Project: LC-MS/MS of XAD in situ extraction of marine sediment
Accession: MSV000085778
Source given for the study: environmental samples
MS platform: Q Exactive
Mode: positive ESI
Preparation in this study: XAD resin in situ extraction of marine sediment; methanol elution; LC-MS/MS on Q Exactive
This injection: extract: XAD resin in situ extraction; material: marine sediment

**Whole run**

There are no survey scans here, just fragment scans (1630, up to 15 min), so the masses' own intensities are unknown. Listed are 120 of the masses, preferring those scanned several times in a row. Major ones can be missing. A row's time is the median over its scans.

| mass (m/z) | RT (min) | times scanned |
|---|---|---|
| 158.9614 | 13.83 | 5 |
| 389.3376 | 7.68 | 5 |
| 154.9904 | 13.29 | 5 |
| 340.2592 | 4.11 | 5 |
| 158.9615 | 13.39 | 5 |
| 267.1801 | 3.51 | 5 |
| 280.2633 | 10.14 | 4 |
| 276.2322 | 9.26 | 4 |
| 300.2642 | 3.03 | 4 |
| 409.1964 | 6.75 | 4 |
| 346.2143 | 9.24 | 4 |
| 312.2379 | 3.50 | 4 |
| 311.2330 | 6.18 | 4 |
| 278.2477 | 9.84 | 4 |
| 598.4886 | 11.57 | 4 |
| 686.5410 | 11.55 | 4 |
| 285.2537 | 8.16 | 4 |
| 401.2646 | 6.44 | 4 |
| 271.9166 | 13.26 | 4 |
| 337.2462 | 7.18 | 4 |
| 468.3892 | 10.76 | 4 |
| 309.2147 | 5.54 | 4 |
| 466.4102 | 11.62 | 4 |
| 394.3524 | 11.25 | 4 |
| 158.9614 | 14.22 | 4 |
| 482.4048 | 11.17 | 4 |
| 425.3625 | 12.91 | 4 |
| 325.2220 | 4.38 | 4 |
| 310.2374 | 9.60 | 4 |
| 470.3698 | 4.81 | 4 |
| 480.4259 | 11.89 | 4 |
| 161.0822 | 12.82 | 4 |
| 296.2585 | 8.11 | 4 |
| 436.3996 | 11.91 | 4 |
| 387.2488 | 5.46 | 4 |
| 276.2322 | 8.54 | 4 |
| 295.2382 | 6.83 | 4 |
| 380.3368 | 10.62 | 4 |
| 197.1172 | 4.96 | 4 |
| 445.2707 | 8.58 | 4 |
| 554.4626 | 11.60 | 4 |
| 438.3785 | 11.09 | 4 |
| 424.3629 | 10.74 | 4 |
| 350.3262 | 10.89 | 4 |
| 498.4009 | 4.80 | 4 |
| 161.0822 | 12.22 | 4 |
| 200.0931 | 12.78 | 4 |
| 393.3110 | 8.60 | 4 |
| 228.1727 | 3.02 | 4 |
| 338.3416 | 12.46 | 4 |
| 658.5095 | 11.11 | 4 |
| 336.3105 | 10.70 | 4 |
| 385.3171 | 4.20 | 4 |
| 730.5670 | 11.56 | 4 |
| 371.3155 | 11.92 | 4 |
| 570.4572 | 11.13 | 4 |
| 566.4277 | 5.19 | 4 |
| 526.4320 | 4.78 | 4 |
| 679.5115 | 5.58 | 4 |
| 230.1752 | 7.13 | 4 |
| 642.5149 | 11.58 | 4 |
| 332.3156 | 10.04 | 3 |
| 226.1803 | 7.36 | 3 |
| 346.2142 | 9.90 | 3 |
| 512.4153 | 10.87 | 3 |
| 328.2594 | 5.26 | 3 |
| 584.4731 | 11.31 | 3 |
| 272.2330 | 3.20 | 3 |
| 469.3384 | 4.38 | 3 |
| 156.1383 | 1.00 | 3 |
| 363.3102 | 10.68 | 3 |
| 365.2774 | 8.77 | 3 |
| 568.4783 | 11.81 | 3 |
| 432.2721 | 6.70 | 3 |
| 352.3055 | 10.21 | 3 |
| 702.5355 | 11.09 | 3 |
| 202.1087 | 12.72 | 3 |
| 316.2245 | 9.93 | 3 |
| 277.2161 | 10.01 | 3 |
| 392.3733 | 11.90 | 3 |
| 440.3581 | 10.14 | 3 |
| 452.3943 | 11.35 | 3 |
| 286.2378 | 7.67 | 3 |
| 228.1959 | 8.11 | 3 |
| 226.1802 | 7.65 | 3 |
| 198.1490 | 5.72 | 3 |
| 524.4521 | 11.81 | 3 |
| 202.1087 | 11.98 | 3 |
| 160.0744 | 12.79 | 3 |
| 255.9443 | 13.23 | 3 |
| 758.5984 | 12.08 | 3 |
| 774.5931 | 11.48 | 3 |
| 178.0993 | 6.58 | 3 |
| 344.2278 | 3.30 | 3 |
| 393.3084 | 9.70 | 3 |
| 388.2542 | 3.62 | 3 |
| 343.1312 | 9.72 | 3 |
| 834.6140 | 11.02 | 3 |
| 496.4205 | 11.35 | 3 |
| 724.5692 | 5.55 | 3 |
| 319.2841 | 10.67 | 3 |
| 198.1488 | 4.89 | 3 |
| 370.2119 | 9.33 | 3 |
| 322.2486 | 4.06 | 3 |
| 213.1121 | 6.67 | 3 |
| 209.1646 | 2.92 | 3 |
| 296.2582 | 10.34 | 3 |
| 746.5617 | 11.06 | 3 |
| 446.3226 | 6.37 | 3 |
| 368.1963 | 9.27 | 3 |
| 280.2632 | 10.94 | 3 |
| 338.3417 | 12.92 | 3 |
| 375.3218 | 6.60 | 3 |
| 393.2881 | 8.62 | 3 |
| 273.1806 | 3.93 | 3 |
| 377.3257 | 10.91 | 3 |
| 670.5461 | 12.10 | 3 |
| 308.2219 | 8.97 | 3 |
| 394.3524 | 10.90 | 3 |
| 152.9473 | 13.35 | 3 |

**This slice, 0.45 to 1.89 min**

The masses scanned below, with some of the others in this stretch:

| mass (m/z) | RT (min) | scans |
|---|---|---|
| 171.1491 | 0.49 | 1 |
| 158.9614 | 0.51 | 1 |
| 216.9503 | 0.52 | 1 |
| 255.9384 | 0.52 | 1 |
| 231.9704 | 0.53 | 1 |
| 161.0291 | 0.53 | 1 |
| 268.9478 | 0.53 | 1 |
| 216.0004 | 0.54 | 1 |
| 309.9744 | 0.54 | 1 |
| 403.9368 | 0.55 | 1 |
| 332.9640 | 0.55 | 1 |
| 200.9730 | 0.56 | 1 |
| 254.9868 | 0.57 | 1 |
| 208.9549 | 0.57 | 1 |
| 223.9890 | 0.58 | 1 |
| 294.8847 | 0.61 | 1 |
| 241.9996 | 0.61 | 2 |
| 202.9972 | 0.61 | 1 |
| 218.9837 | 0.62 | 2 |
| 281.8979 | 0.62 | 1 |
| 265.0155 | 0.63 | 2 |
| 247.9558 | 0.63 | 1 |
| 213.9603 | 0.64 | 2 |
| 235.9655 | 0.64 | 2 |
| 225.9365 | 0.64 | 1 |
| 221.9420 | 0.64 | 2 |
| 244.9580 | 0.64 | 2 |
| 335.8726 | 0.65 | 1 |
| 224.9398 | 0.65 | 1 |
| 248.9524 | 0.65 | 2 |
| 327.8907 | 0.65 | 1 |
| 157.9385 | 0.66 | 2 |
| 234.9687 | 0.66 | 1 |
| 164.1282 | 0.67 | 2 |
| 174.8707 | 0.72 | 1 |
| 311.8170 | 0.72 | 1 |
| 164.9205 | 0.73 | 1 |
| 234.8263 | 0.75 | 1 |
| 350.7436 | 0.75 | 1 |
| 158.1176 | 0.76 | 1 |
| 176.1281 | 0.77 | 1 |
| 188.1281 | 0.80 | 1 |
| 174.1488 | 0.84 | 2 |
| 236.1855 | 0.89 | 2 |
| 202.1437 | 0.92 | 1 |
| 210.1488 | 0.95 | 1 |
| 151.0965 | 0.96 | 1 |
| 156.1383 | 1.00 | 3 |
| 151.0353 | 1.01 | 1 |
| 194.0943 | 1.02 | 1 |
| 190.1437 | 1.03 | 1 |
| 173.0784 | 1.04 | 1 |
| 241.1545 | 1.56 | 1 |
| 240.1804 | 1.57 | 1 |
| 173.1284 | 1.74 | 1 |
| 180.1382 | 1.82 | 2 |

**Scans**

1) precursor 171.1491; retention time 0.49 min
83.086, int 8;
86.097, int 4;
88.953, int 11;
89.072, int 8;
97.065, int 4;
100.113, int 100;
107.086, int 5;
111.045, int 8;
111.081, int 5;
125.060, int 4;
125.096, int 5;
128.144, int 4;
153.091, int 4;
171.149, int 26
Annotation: Ion C9H19N2O+, likely [M+H]+ of C9H18N2O; structure open. Estimated probability 0.94.
Annotated peaks:
  83.086 = C6H11+ (C3H8N2O lost)
  86.097 = C5H12N+ (C4H7NO lost)
  89.072 = C3H9N2O+ (C6H10 lost)
  97.065 = C6H9O+ (C3H10N2 lost)
  100.113 = C6H14N+ (C3H5NO lost)
  107.086 = C8H11+
  111.081 = C7H11O+ (C2H8N2 lost)
  125.096 = C8H13O+ (CH6N2 lost)
  171.149 = C9H19N2O+ (precursor)

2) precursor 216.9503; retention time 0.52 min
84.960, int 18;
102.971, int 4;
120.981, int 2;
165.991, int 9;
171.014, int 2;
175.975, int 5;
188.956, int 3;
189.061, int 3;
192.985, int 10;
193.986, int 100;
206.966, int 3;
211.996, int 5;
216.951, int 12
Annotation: Reads as inorganic or metal-containing ion. Estimated probability 0.80.

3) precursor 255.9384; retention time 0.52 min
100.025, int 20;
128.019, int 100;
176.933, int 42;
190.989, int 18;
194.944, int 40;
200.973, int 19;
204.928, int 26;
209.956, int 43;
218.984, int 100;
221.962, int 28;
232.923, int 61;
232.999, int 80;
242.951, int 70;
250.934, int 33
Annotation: Reads as inorganic or metal-containing ion. Estimated probability 0.80.

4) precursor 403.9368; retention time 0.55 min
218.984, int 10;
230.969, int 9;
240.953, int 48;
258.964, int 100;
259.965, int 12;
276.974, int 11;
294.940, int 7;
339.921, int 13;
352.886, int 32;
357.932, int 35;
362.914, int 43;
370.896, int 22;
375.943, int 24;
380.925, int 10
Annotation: Reads as inorganic or metal-containing ion. Estimated probability 0.80.

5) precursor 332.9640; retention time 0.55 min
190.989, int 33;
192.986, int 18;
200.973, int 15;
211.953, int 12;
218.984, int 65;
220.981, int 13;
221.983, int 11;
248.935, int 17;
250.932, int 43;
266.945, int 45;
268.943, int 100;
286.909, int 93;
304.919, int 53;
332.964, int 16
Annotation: Reads as inorganic or metal-containing ion. Estimated probability 0.65.

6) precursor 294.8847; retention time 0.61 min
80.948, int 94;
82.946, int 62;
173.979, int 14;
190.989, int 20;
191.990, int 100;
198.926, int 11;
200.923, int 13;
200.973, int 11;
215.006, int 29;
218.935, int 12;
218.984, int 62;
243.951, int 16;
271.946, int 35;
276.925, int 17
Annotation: Reads as inorganic or metal-containing ion. Estimated probability 0.80.

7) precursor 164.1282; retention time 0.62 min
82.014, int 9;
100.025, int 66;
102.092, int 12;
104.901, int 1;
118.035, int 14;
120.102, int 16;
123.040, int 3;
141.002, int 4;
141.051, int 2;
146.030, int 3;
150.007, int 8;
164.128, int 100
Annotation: Ion formula probably C7H18NO3+.

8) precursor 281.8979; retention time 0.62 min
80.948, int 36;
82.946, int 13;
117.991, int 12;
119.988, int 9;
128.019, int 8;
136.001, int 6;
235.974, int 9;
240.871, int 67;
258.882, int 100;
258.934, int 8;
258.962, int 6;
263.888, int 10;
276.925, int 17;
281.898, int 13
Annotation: Reads as inorganic or metal-containing ion. Estimated probability 0.65.

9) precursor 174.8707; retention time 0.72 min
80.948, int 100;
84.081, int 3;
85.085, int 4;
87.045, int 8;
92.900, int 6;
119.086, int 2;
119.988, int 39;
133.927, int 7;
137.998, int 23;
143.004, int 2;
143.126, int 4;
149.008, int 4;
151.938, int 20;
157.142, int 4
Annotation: Reads as inorganic or metal-containing ion. Estimated probability 0.80.

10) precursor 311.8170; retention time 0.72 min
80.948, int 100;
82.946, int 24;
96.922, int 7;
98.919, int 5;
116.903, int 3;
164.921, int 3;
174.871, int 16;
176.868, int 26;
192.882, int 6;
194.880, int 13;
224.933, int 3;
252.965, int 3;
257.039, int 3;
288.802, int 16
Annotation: Reads as inorganic or metal-containing ion. Estimated probability 0.80.

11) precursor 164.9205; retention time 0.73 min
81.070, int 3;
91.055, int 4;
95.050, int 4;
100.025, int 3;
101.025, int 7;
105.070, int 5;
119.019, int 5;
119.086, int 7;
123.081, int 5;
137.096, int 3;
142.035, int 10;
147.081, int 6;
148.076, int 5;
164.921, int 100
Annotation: No annotation.

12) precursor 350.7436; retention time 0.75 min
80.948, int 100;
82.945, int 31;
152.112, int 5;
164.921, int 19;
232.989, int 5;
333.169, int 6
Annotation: Reads as inorganic or metal-containing ion. Estimated probability 0.80.

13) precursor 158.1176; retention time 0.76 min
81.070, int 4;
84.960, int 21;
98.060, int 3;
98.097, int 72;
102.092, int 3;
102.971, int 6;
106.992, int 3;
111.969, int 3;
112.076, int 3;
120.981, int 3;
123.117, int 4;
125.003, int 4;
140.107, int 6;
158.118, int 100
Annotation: Ion C8H16NO2+, likely [M+H]+ of C8H15NO2; structure open. Estimated probability 0.88.
Annotated peaks:
  81.070 = C6H9+ (C2H7NO2 lost)
  98.060 = C5H8NO+ (C3H8O lost)
  98.097 = C6H12N+ (C2H4O2 lost)
  140.107 = C8H14NO+ (H2O lost)
  158.118 = C8H16NO2+ (precursor)

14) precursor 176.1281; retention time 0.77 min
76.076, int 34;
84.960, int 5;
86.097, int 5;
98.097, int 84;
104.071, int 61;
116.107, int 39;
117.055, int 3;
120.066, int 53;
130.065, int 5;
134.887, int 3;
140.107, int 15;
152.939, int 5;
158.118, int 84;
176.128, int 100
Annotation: Ion C8H18NO3+, likely [M+H]+ of C8H17NO3; structure open. Estimated probability 0.92.
Ranked candidates for C8H17NO3 [M+H]+:
  3-[(1-hydroxy-2-methylpropan-2-yl)amino]butanoic acid, CC(CC(=O)O)NC(C)(C)CO: 10%
  not listed: 90%
Annotated peaks:
  76.076 = C3H10NO+
  86.097 = C5H12N+ (C3H6O3 lost)
  98.097 = C6H12N+ (C2H6O3 lost)
  104.071 = C4H10NO2+ (C4H8O lost)
  116.107 = C6H14NO+ (C2H4O2 lost)
  120.066 = C4H10NO3+ (C4H8 lost)
  140.107 = C8H14NO+ (2 H2O lost)
  158.118 = C8H16NO2+ (H2O lost)
  176.128 = C8H18NO3+ (precursor)

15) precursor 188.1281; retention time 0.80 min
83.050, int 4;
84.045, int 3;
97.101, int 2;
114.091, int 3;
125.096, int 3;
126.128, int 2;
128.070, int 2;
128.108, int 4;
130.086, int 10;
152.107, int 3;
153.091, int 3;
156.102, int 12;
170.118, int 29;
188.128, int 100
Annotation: Ion C9H18NO3+, likely [M+H]+ of C9H17NO3; structure open. Estimated probability 0.72.
Ranked candidates:
  4-hydroxybut-2-enyl 3-methylbut-2-enoate, CC(C)=CC(=O)OCC=CCO as [M+NH4]+: 4%
  4-hydroxybut-2-enyl 2-methylbut-2-enoate, CC=C(C)C(=O)OCC=CCO as [M+NH4]+: 3%
  CC(=O)CC(C)NC(C)(C)C(=O)O as [M+H]+: 3%
  not listed: 90%
Annotated peaks:
  83.050 = C5H7O+
  84.045 = C4H6NO+
  97.101 = C7H13+ (C2H5NO3 lost)
  114.091 = C6H12NO+ (C3H6O2 lost)
  125.096 = C8H13O+ (CH5NO2 lost)
  126.128 = C8H16N+ (CH2O3 lost)
  128.070 = C6H10NO2+ (C3H8O lost)
  128.108 = C7H14NO+ (C2H4O2 lost)
  130.086 = C6H12NO2+ (C3H6O lost)
  152.107 = C9H14NO+ (2 H2O lost)
  153.091 = C9H13O2+ (H2O + NH3 lost)
  156.102 = C8H14NO2+ (CH4O lost)
  170.118 = C9H16NO2+ (H2O lost)
  188.128 = C9H18NO3+ (precursor)

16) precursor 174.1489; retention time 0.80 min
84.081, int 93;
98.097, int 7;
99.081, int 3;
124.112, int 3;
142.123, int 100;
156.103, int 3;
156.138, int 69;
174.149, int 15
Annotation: Ion C9H20NO2+, likely [M+H]+ of C9H19NO2; structure open. Estimated probability 0.74.
Annotated peaks:
  84.081 = C5H10N+ (C4H10O2 lost)
  98.097 = C6H12N+ (C3H8O2 lost)
  142.123 = C8H16NO+ (CH4O lost)
  156.138 = C9H18NO+ (H2O lost)
  174.149 = C9H20NO2+ (precursor)

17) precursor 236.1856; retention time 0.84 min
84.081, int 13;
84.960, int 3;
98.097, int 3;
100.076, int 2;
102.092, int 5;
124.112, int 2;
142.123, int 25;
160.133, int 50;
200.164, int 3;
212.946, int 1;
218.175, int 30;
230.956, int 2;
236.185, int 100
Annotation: Ion C11H26NO4+, likely [M+H]+ of C11H25NO4; structure open. Estimated probability 0.97.
Annotated peaks:
  84.081 = C5H10N+
  98.097 = C6H12N+
  102.092 = C5H12NO+
  124.112 = C8H14N+
  142.123 = C8H16NO+
  160.133 = C8H18NO2+ (C3H8O2 lost)
  200.164 = C11H22NO2+ (2 H2O lost)
  218.175 = C11H24NO3+ (H2O lost)
  236.185 = C11H26NO4+ (precursor)

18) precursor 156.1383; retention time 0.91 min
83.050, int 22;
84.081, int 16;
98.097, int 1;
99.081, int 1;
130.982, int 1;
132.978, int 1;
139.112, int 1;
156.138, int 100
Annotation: The ion is C9H18NO+. Estimated probability 1.00.
Annotated peaks:
  83.050 = C5H7O+ (C4H11N lost)
  84.081 = C5H10N+ (C4H8O lost)
  98.097 = C6H12N+ (C3H6O lost)
  139.112 = C9H15O+ (NH3 lost)
  156.138 = C9H18NO+ (precursor)

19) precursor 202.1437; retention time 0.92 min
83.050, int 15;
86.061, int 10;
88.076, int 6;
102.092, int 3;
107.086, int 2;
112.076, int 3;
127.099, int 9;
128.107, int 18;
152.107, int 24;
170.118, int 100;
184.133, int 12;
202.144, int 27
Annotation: The ion is C10H20NO3+. Estimated probability 0.99.
Annotated peaks:
  83.050 = C5H7O+
  86.061 = C4H8NO+
  88.076 = C4H10NO+
  128.107 = C7H14NO+ (C3H6O2 lost)
  152.107 = C9H14NO+
  170.118 = C9H16NO2+ (CH4O lost)
  184.133 = C10H18NO2+ (H2O lost)
  202.144 = C10H20NO3+ (precursor)

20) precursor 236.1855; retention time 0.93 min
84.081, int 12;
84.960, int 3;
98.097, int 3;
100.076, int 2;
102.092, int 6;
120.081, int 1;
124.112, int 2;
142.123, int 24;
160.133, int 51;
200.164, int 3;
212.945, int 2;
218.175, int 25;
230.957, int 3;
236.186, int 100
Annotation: Ion C11H26NO4+, likely [M+H]+ of C11H25NO4; structure open. Estimated probability 0.97. Class: Organooxygen compounds.
Annotated peaks:
  84.081 = C5H10N+
  98.097 = C6H12N+
  102.092 = C5H12NO+
  124.112 = C8H14N+
  142.123 = C8H16NO+
  160.133 = C8H18NO2+ (C3H8O2 lost)
  200.164 = C11H22NO2+ (2 H2O lost)
  218.175 = C11H24NO3+ (H2O lost)
  236.186 = C11H26NO4+ (precursor)

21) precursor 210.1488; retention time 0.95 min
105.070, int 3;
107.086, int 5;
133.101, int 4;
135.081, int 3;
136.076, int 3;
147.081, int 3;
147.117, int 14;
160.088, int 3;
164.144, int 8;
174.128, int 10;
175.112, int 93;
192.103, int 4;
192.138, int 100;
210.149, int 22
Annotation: Ion C12H20NO2+, likely [M+H]+ of C12H19NO2; structure open. Estimated probability 0.84.
Annotated peaks:
  107.086 = C8H11+
  147.117 = C11H15+ (CH5NO2 lost)
  164.144 = C11H18N+ (CH2O2 lost)
  174.128 = C12H16N+ (2 H2O lost)
  175.112 = C12H15O+ (H2O + NH3 lost)
  192.138 = C12H18NO+ (H2O lost)
  210.149 = C12H20NO2+ (precursor)

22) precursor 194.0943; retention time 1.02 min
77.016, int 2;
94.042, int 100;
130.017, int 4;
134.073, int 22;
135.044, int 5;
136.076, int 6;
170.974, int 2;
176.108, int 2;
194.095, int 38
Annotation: The ion is C9H17KNO+. Another ion of the same compound would help confirm this.

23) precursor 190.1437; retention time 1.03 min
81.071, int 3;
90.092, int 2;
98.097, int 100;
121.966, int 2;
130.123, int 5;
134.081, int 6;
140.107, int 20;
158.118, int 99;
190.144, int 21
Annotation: The ion is C9H20NO3+. Estimated probability 0.99.
Annotated peaks:
  98.097 = C6H12N+ (C3H8O3 lost)
  130.123 = C7H16NO+ (C2H4O2 lost)
  134.081 = C5H12NO3+ (C4H8 lost)
  140.107 = C8H14NO+
  158.118 = C8H16NO2+ (CH4O lost)
  190.144 = C9H20NO3+ (precursor)

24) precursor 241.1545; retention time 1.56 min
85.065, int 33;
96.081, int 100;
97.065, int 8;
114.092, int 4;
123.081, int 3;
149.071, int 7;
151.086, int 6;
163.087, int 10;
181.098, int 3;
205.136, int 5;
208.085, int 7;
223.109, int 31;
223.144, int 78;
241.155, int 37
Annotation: The ion is C12H21N2O3+. Estimated probability 1.00.
Annotated peaks:
  85.065 = C5H9O+
  96.081 = C6H10N+
  97.065 = C6H9O+
  151.086 = C8H11N2O+ (C4H10O2 lost)
  163.087 = C9H11N2O+
  223.144 = C12H19N2O2+ (H2O lost)
  241.155 = C12H21N2O3+ (precursor)

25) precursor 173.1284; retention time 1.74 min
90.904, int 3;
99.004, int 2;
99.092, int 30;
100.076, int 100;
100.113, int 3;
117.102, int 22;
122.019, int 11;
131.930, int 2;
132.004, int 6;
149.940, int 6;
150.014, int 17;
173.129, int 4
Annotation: Tentatively N-[2-(propanoylamino)ethyl]propanamide, CCC(=O)NCCNC(=O)CC (C8H16N2O2, [M+H]+). Estimated probability 0.50.
Ranked candidates for C8H16N2O2 [M+H]+:
  N-[2-(propanoylamino)ethyl]propanamide, CCC(=O)NCCNC(=O)CC: 50%
  not listed: 50%
Annotated peaks:
  99.092 = C5H11N2+ (C3H6O2 lost)
  100.076 = C5H10NO+ (C3H7NO lost)
  117.102 = C5H13N2O+ (C3H4O lost)
  173.129 = C8H17N2O2+ (precursor)

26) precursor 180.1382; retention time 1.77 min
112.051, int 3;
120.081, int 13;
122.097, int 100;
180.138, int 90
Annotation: The ion is C11H18NO+. Estimated probability 1.00.
Annotated peaks:
  120.081 = C8H10N+ (C3H8O lost)
  122.097 = C8H12N+ (C3H6O lost)
  180.138 = C11H18NO+ (precursor)

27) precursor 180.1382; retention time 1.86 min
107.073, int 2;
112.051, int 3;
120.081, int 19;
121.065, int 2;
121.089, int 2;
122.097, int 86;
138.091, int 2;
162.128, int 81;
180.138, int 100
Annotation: The ion is C11H18NO+. Estimated probability 1.00.
Annotated peaks:
  120.081 = C8H10N+ (C3H8O lost)
  122.097 = C8H12N+ (C3H6O lost)
  162.128 = C11H16N+ (H2O lost)
  180.138 = C11H18NO+ (precursor)

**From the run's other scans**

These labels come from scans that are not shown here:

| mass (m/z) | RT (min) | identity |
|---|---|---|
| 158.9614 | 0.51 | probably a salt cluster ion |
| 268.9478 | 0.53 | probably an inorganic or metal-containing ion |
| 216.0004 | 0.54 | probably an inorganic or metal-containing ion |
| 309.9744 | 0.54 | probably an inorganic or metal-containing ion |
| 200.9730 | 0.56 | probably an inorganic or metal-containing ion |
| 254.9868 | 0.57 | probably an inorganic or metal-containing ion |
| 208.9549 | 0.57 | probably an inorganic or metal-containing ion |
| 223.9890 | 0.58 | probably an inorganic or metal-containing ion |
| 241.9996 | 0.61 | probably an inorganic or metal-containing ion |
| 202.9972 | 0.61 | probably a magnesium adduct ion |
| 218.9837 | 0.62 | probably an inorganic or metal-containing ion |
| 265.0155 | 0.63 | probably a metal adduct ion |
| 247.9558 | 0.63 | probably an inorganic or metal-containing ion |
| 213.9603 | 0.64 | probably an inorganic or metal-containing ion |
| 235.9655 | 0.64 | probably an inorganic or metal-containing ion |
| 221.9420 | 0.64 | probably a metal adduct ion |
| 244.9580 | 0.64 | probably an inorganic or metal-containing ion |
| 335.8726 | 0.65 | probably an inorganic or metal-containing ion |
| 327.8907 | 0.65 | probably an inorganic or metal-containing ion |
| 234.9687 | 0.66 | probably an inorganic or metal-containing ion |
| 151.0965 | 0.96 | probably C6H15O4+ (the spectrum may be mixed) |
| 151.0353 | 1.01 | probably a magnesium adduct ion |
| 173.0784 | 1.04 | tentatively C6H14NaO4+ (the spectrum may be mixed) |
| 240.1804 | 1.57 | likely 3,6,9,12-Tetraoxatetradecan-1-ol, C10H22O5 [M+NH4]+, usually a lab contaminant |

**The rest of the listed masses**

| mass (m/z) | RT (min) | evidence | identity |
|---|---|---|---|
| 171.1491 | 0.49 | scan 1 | probably C9H18N2O [M+H]+ |
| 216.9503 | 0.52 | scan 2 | probably an inorganic or metal-containing ion |
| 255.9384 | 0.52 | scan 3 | probably an inorganic or metal-containing ion |
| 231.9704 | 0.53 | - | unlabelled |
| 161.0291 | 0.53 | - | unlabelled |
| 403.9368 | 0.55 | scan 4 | probably an inorganic or metal-containing ion |
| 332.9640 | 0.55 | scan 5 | probably an inorganic or metal-containing ion |
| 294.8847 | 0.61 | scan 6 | probably an inorganic or metal-containing ion |
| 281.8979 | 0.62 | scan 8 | probably an inorganic or metal-containing ion |
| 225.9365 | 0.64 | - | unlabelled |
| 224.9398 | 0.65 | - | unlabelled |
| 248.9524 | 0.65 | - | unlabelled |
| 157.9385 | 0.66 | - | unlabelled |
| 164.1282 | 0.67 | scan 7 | tentatively C7H18NO3+ |
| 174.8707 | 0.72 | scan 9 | probably an inorganic or metal-containing ion |
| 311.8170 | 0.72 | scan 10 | probably an inorganic or metal-containing ion |
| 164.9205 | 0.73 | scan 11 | unlabelled |
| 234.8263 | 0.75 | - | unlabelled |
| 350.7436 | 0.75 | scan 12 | probably an inorganic or metal-containing ion |
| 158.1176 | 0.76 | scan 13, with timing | probably [M+H-H2O]+ of the molecule that gives 176.1281 (C8H17NO3) |
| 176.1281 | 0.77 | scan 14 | probably C8H17NO3 [M+H]+ |
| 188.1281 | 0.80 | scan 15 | probably C9H17NO3 [M+H]+ |
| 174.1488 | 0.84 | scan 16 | probably C9H19NO2 [M+H]+ |
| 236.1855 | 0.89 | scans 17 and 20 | probably C11H25NO4 [M+H]+ |
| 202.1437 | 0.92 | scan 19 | C10H20NO3+ |
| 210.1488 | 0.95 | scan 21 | probably C12H19NO2 [M+H]+ |
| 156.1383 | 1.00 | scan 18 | C9H18NO+ |
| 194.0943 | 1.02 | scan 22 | probably C9H17KNO+ |
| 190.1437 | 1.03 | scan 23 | C9H20NO3+ |
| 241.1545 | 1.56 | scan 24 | C12H21N2O3+ |
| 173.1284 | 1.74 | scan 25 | tentatively N-[2-(propanoylamino)ethyl]propanamide, C8H16N2O2 [M+H]+, usually a lab contaminant |
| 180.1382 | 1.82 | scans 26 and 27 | C11H18NO+ |

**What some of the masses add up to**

- At 0.77 min, 2 masses probably come from one molecule, C8H17NO3: 176.1281 [M+H]+ and 158.1176 [M+H-H2O]+.